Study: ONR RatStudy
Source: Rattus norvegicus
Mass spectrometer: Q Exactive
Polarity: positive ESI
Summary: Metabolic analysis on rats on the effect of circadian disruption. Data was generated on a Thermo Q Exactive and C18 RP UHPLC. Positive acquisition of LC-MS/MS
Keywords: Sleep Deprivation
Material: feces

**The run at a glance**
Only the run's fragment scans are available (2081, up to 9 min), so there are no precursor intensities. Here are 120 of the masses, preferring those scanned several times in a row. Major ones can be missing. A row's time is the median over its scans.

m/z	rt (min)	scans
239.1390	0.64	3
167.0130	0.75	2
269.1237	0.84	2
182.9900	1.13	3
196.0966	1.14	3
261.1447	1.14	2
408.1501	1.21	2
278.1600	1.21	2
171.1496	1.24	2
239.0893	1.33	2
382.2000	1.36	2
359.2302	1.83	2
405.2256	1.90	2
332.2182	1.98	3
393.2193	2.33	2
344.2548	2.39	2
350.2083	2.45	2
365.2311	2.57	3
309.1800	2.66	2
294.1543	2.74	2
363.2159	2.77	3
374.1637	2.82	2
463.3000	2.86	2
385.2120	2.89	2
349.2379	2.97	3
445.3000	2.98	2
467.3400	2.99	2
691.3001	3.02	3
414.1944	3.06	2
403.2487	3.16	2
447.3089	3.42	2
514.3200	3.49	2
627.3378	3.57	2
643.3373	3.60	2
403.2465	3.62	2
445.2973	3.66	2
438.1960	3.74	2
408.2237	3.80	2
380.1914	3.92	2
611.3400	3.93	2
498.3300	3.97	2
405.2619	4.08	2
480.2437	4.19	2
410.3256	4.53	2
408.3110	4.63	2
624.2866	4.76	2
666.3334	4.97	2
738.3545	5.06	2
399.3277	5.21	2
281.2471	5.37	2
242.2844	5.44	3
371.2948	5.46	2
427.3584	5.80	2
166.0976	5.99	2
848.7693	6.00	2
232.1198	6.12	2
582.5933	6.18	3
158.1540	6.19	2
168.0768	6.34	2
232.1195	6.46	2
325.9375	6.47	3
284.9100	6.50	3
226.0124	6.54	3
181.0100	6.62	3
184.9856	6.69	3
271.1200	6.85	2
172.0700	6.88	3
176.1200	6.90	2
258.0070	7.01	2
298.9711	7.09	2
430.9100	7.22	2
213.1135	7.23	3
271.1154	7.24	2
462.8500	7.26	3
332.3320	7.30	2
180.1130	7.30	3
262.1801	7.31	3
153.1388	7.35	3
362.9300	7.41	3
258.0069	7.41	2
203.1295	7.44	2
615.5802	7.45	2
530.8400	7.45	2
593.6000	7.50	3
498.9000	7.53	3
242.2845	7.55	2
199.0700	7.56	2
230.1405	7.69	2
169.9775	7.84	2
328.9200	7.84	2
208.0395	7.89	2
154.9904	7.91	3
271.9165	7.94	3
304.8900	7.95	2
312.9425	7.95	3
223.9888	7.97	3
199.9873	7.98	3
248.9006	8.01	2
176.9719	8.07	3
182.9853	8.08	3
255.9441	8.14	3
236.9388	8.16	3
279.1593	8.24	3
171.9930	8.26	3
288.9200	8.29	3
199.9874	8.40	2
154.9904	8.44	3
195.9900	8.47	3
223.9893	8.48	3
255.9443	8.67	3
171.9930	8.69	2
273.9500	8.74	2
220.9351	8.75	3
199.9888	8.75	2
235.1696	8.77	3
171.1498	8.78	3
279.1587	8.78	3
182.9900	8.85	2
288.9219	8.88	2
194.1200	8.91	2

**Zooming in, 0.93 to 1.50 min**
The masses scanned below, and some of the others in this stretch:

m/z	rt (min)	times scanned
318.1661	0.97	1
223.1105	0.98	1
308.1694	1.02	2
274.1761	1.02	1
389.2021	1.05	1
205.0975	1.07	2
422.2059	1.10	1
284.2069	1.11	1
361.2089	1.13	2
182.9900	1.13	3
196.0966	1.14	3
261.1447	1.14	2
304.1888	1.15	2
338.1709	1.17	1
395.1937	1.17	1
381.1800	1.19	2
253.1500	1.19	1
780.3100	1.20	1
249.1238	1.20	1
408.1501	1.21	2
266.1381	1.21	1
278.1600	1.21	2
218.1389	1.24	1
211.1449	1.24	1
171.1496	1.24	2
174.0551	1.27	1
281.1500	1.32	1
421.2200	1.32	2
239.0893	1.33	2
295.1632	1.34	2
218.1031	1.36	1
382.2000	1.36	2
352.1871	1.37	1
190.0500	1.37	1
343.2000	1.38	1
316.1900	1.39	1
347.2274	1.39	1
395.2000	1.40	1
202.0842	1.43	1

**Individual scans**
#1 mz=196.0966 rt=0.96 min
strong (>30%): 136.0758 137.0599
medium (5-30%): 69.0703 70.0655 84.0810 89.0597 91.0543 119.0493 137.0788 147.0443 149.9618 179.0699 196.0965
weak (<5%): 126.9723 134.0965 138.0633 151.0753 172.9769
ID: C10H13NO3, [M+H]+: Tyrosine methyl ester or an isomer (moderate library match). COC(=O)C(N)Cc1ccc(O)cc1.
Annotated peaks:
91.0543 C7H7+
119.0493 C8H7O+ loss of C2H7NO2
136.0758 C8H10NO+ loss of C2H4O2
137.0599 C8H9O2+ loss of C2H5NO
147.0443 C9H7O2+
151.0753 C9H11O2+ loss of CH3NO
179.0699 C10H11O3+ loss of NH3
196.0965 precursor

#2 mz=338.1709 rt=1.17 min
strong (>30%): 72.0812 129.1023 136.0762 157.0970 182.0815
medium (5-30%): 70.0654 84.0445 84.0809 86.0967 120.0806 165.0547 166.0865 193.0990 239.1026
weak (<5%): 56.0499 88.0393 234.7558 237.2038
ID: C16H24N3O5+; most likely C16H23N3O5 as [M+H]+. No structure assigned.
Annotated peaks:
56.0499 C3H6N+
70.0654 C4H8N+
72.0812 C4H10N+
84.0445 C4H6NO+
84.0809 C5H10N+
86.0967 C5H12N+
88.0393 C3H6NO2+
120.0806 C8H10N+
129.1023 C6H13N2O+
136.0762 C8H10NO+
157.0970 C7H13N2O2+
165.0547 C9H9O3+
166.0865 C9H12NO2+
182.0815 C9H12NO3+
239.1026 C11H15N2O4+ loss of C5H9NO
Ranked candidates for C16H23N3O5 [M+H]+:
Gly-Val-Tyr, CC(C)C(NC(=O)CN)C(=O)NC(Cc1ccc(O)cc1)C(=O)O 0.19
Val-Gly-Tyr, CC(C)C(N)C(=O)NCC(=O)NC(Cc1ccc(O)cc1)C(=O)O 0.04
other 0.77

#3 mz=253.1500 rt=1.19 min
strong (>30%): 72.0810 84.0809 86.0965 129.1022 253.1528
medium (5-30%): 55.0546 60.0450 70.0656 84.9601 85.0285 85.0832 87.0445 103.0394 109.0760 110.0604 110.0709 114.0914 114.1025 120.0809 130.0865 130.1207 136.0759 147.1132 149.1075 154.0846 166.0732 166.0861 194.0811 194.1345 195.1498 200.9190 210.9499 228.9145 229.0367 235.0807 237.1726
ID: Low-mass fragments fit 149.1075 C9H13N2+, 120.0809 C8H10N+, 109.0760 C6H9N2+, 86.0965 C5H12N+, 84.0809 C5H10N+, 72.0810 C4H10N+, 70.0656 C4H8N+, 60.0450 C2H6NO+. Often a marker: 120.0809 (phenylalanine immonium), 86.0965 (leucine or isoleucine immonium), 84.0809 (lysine or pipecolate immonium); isomers are possible. No formula scored well. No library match.

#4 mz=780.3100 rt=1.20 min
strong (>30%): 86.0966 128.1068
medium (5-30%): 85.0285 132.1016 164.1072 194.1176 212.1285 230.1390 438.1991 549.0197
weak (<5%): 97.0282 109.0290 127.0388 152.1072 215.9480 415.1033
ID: Low-mass fragments fit 86.0966 C5H12N+, 85.0285 C4H5O2+. Often a marker: 86.0966 (leucine or isoleucine immonium); isomers are possible. No formula scored well. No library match.

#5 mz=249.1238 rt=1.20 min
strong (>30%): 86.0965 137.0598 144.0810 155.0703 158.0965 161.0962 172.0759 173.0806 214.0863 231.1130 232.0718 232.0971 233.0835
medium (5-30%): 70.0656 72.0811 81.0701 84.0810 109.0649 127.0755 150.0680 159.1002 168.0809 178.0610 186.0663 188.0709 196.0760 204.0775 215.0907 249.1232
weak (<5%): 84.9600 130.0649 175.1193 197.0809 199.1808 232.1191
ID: Ion formula probably C13H17N2O3+. This scan alone may not settle the call.
Annotated peaks:
70.0656 C4H8N+
72.0811 C4H10N+
81.0701 C6H9+
84.0810 C5H10N+
86.0965 C5H12N+
109.0649 C7H9O+
127.0755 C7H11O2+
130.0649 C9H8N+
137.0598 C8H9O2+
144.0810 C10H10N+
155.0703 C8H11O3+ loss of C5H6N2
158.0965 C11H12N+ loss of C2H5NO3
161.0962 C11H13O+ loss of C2H4N2O2
168.0809 C12H10N+
172.0759 C11H10NO+ loss of C2H7NO2
188.0709 C11H10NO2+ loss of C2H7NO
196.0760 C13H10NO+ loss of 2 H2O + NH3
204.0775 C12H12O3+•
214.0863 C13H12NO2+ loss of H2O + NH3
231.1130 C13H15N2O2+ loss of H2O
232.0971 C13H14NO3+ loss of NH3
249.1232 precursor
Ranked candidates for C13H16N2O3 [M+H]+:
2-amino-3-[2-(2-hydroxyethyl)-1H-indol-3-yl]propanoic acid, NC(Cc1c(CCO)[nH]c2ccccc12)C(=O)O 0.16
NC(CC12OCCC1Nc1ccccc12)C(=O)O 0.03
NC(CC12CCOC1Nc1ccccc12)C(=O)O 0.03
other 0.78

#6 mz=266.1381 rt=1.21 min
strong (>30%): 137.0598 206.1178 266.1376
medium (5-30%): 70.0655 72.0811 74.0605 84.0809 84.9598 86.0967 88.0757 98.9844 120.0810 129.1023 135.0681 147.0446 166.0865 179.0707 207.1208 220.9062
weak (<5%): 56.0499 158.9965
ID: Ion formula C14H20NO4+; adduct and structure open.
Annotated peaks:
56.0499 C3H6N+
70.0655 C4H8N+
72.0811 C4H10N+
74.0605 C3H8NO+
84.0809 C5H10N+
86.0967 C5H12N+
88.0757 C4H10NO+
120.0810 C8H10N+
135.0681 C8H9NO+•
137.0598 C8H9O2+
147.0446 C9H7O2+
166.0865 C9H12NO2+
179.0707 C10H11O3+ loss of C4H9NO
206.1178 C12H16NO2+ loss of C2H4O2
266.1376 precursor

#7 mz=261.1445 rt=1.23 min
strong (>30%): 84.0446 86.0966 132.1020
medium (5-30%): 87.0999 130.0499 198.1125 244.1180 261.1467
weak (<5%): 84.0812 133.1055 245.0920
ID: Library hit: gamma-Glutamylleucine; C11H20N2O5; [M+H]+; CC(C)CC(N=C(O)CCC(N)C(=O)O)C(=O)O. Stereochemistry is not determined.
Annotated peaks:
84.0446 C4H6NO+
86.0966 C5H12N+
130.0499 C5H8NO3+
132.1020 C6H14NO2+
198.1125 C10H16NO3+ loss of CH5NO2
244.1180 C11H18NO5+ loss of NH3
261.1467 precursor

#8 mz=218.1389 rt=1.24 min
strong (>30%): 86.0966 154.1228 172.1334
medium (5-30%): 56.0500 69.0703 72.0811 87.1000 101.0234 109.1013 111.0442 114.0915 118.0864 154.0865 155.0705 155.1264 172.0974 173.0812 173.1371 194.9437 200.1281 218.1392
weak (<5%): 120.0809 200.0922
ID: Ion formula C10H20NO4+; adduct and structure open. Likely class: Carboxylic acids and derivatives.
Annotated peaks:
56.0500 C3H6N+
69.0703 C5H9+
72.0811 C4H10N+
86.0966 C5H12N+
101.0234 C4H5O3+
109.1013 C8H13+
111.0442 C6H7O2+
114.0915 C6H12NO+
118.0864 C5H12NO2+
120.0809 C8H10N+
154.0865 C8H12NO2+
154.1228 C9H16NO+ loss of CH2O2 + H2O
155.0705 C8H11O3+
172.0974 C8H14NO3+ loss of C2H6O
172.1334 C9H18NO2+ loss of CH2O2
173.0812 C8H13O4+ loss of C2H7N
200.1281 C10H18NO3+ loss of H2O
218.1392 precursor

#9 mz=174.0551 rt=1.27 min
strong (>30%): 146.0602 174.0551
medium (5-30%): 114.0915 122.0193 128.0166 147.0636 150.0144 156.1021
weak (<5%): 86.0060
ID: C10H8NO2+; most likely C10H7NO2 as [M+H]+. No structure assigned.
Annotated peaks:
146.0602 C9H8NO+ loss of CO
174.0551 precursor
Ranked candidates for C10H7NO2 [M+H]+:
2-quinolinecarboxylic acid, O=C(O)c1ccc2ccccc2n1 0.48
other 0.52

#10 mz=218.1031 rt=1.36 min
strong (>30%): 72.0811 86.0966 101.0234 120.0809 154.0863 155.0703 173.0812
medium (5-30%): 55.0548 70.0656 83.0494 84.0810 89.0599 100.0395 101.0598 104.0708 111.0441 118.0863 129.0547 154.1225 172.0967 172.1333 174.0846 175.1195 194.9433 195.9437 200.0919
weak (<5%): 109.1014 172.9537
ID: Neutral losses: H2O to 200.0919, CH3NO to 173.0812, CH2O2 to 172.0967, CH2O2 + H2O to 154.0863. Tentative formulas, best first: C9H16NO5+ 0.89. The first would be C9H15NO5 as [M+H]+. Under C9H16NO5+: assigned ions: 200.0919 C9H14NO4+, 173.0812 C8H13O4+, 172.0967 C8H14NO3+, 155.0703 C8H11O3+, 154.0863 C8H12NO2+, 129.0547 C6H9O3+, 120.0809 C8H10N+, 118.0863 C5H12NO2+, 111.0441 C6H7O2+, 109.1014 C8H13+, 104.0708 C4H10NO2+, 101.0598 C5H9O2+, 101.0234 C4H5O3+, 100.0395 C4H6NO2+, 89.0599 C4H9O2+, 86.0966 C5H12N+, 84.0810 C5H10N+, 83.0494 C5H7O+, 72.0811 C4H10N+, 70.0656 C4H8N+, 55.0548 C4H7+. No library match. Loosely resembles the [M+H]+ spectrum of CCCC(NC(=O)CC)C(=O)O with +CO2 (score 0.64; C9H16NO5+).

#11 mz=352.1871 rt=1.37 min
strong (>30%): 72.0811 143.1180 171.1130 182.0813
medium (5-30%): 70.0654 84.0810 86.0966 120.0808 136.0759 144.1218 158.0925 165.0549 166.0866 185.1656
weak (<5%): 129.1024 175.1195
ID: C17H26N3O5+; most likely C17H25N3O5 as [M+H]+. No structure assigned.
Annotated peaks:
70.0654 C4H8N+
72.0811 C4H10N+
84.0810 C5H10N+
86.0966 C5H12N+
120.0808 C8H10N+
129.1024 C6H13N2O+
136.0759 C8H10NO+
143.1180 C7H15N2O+
158.0925 C6H12N3O2+
165.0549 C9H9O3+
166.0866 C9H12NO2+
171.1130 C8H15N2O2+
182.0813 C9H12NO3+
185.1656 C10H21N2O+
Ranked candidates for C17H25N3O5 [M+H]+:
Ala-Val-Tyr, CC(N)C(=O)NC(C(=O)NC(Cc1ccc(O)cc1)C(=O)O)C(C)C 0.51
Val-Ala-Tyr, CC(NC(=O)C(N)C(C)C)C(=O)NC(Cc1ccc(O)cc1)C(=O)O 0.10
Gly-Leu-Tyr, CC(C)CC(NC(=O)CN)C(=O)NC(Cc1ccc(O)cc1)C(=O)O 0.08
other 0.31

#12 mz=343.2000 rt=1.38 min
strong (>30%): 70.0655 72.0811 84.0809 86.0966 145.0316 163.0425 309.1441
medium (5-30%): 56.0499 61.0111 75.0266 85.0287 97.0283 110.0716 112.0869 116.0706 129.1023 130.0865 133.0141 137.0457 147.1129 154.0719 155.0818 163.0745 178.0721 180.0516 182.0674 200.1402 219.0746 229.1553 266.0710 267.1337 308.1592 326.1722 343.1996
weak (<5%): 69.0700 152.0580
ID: C15H27N4O5+; most likely C15H26N4O5 as [M+H]+. No structure assigned.
Annotated peaks:
56.0499 C3H6N+
69.0700 C5H9+
70.0655 C4H8N+
72.0811 C4H10N+
84.0809 C5H10N+
85.0287 C4H5O2+
86.0966 C5H12N+
97.0283 C5H5O2+
110.0716 C5H8N3+
112.0869 C5H10N3+
116.0706 C5H10NO2+
129.1023 C6H13N2O+
130.0865 C6H12NO2+
137.0457 C5H5N4O+
147.1129 C6H15N2O2+
154.0719 C4H12NO5+
155.0818 C7H11N2O2+
178.0721 C6H12NO5+
200.1402 C9H18N3O2+
229.1553 C11H21N2O3+
267.1337 C13H19N2O4+ loss of C2H8N2O
308.1592 C15H22N3O4+ loss of H2O + NH3
326.1722 C15H24N3O5+ loss of NH3
343.1996 precursor

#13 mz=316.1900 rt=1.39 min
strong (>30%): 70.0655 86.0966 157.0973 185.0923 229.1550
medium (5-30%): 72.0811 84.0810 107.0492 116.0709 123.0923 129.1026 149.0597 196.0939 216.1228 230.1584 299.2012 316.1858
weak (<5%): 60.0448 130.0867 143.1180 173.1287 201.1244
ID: Low-mass fragments fit 129.1026 C6H13N2O+, 123.0923 C7H11N2+, 116.0709 C5H10NO2+, 86.0966 C5H12N+, 84.0810 C5H10N+, 72.0811 C4H10N+, 70.0655 C4H8N+. Often a marker: 86.0966 (leucine or isoleucine immonium), 84.0810 (lysine or pipecolate immonium), 70.0655 (proline immonium); isomers are possible. No formula scored well. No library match.

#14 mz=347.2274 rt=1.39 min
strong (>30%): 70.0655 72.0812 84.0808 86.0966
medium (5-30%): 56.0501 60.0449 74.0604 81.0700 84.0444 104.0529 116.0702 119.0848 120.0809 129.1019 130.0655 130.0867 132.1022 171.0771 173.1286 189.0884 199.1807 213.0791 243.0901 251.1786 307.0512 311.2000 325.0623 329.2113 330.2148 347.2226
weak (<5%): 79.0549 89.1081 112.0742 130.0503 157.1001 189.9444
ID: Low-mass fragments fit 130.0867 C6H12NO2+, 130.0655 C9H8N+, 120.0809 C8H10N+, 119.0848 C9H11+, 116.0702 C5H10NO2+, 86.0966 C5H12N+, 84.0808 C5H10N+, 84.0444 C4H6NO+, 81.0700 C6H9+, 74.0604 C3H8NO+, 72.0812 C4H10N+, 70.0655 C4H8N+, 60.0449 C2H6NO+, 56.0501 C3H6N+. Often a marker: 120.0809 (phenylalanine immonium), 86.0966 (leucine or isoleucine immonium), 84.0808 (lysine or pipecolate immonium); isomers are possible. No formula scored well. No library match.

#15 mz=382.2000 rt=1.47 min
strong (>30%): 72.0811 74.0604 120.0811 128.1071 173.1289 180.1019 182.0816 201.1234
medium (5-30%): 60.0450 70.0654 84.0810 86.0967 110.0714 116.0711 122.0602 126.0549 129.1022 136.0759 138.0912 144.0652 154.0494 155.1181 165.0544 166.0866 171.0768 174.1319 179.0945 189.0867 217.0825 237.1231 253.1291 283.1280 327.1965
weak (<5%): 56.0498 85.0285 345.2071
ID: C18H28N3O6+; most likely C18H27N3O6 as [M+H]+. No structure assigned.
Annotated peaks:
56.0498 C3H6N+
60.0450 C2H6NO+
70.0654 C4H8N+
72.0811 C4H10N+
74.0604 C3H8NO+
84.0810 C5H10N+
85.0285 C4H5O2+
86.0967 C5H12N+
110.0714 C5H8N3+
116.0711 C5H10NO2+
120.0811 C8H10N+
122.0602 C7H8NO+
126.0549 C6H8NO2+
128.1071 C7H14NO+
129.1022 C6H13N2O+
136.0759 C8H10NO+
138.0912 C8H12NO+
144.0652 C6H10NO3+
154.0494 C7H8NO3+
155.1181 C8H15N2O+
165.0544 C9H9O3+
166.0866 C9H12NO2+
171.0768 C7H11N2O3+
173.1289 C8H17N2O2+
180.1019 C10H14NO2+
182.0816 C9H12NO3+
189.0867 C7H13N2O4+
201.1234 C9H17N2O3+
217.0825 C8H13N2O5+
237.1231 C12H17N2O3+
283.1280 C13H19N2O5+ loss of C5H9NO
Ranked candidates for C18H27N3O6 [M+H]+:
Val-Thr-Tyr, CC(C)C(N)C(=O)NC(C(=O)NC(Cc1ccc(O)cc1)C(=O)O)C(C)O 0.52
Thr-Val-Tyr, CC(C)C(NC(=O)C(N)C(C)O)C(=O)NC(Cc1ccc(O)cc1)C(=O)O 0.03
other 0.45

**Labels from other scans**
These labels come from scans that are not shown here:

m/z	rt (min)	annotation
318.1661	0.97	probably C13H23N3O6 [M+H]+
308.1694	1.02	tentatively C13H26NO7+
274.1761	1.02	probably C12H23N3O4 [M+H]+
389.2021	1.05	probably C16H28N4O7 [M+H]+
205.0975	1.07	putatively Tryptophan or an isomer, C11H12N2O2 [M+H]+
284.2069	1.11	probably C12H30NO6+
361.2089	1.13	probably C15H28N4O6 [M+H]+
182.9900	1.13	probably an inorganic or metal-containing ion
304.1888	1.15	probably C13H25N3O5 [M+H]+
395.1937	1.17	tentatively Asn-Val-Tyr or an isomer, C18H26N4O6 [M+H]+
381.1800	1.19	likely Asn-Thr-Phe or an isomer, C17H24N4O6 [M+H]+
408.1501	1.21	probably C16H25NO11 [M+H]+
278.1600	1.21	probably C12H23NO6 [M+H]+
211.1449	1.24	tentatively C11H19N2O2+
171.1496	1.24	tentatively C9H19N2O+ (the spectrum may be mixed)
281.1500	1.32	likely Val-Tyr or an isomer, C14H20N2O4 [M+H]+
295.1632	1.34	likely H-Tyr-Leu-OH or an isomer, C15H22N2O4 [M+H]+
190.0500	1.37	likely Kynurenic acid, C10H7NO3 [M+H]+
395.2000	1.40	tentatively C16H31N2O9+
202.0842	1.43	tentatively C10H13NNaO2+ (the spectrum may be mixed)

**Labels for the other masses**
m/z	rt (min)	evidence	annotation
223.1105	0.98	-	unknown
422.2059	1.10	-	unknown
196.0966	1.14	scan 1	tentatively Tyrosine methyl ester or an isomer, C10H13NO3 [M+H]+
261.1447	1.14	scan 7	putatively gamma-Glutamylleucine or an isomer, C11H20N2O5 [M+H]+
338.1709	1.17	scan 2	probably C16H23N3O5 [M+H]+
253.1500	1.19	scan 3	unknown
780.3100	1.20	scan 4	unknown
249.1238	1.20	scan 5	tentatively C13H17N2O3+
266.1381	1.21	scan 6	C14H20NO4+
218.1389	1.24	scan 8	C10H20NO4+
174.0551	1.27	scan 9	probably C10H7NO2 [M+H]+
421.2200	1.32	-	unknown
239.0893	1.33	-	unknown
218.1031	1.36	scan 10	unknown
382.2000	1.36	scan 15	probably C18H27N3O6 [M+H]+
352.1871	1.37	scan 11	probably C17H25N3O5 [M+H]+
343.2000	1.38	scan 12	probably C15H26N4O5 [M+H]+
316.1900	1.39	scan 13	unknown
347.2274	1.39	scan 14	unknown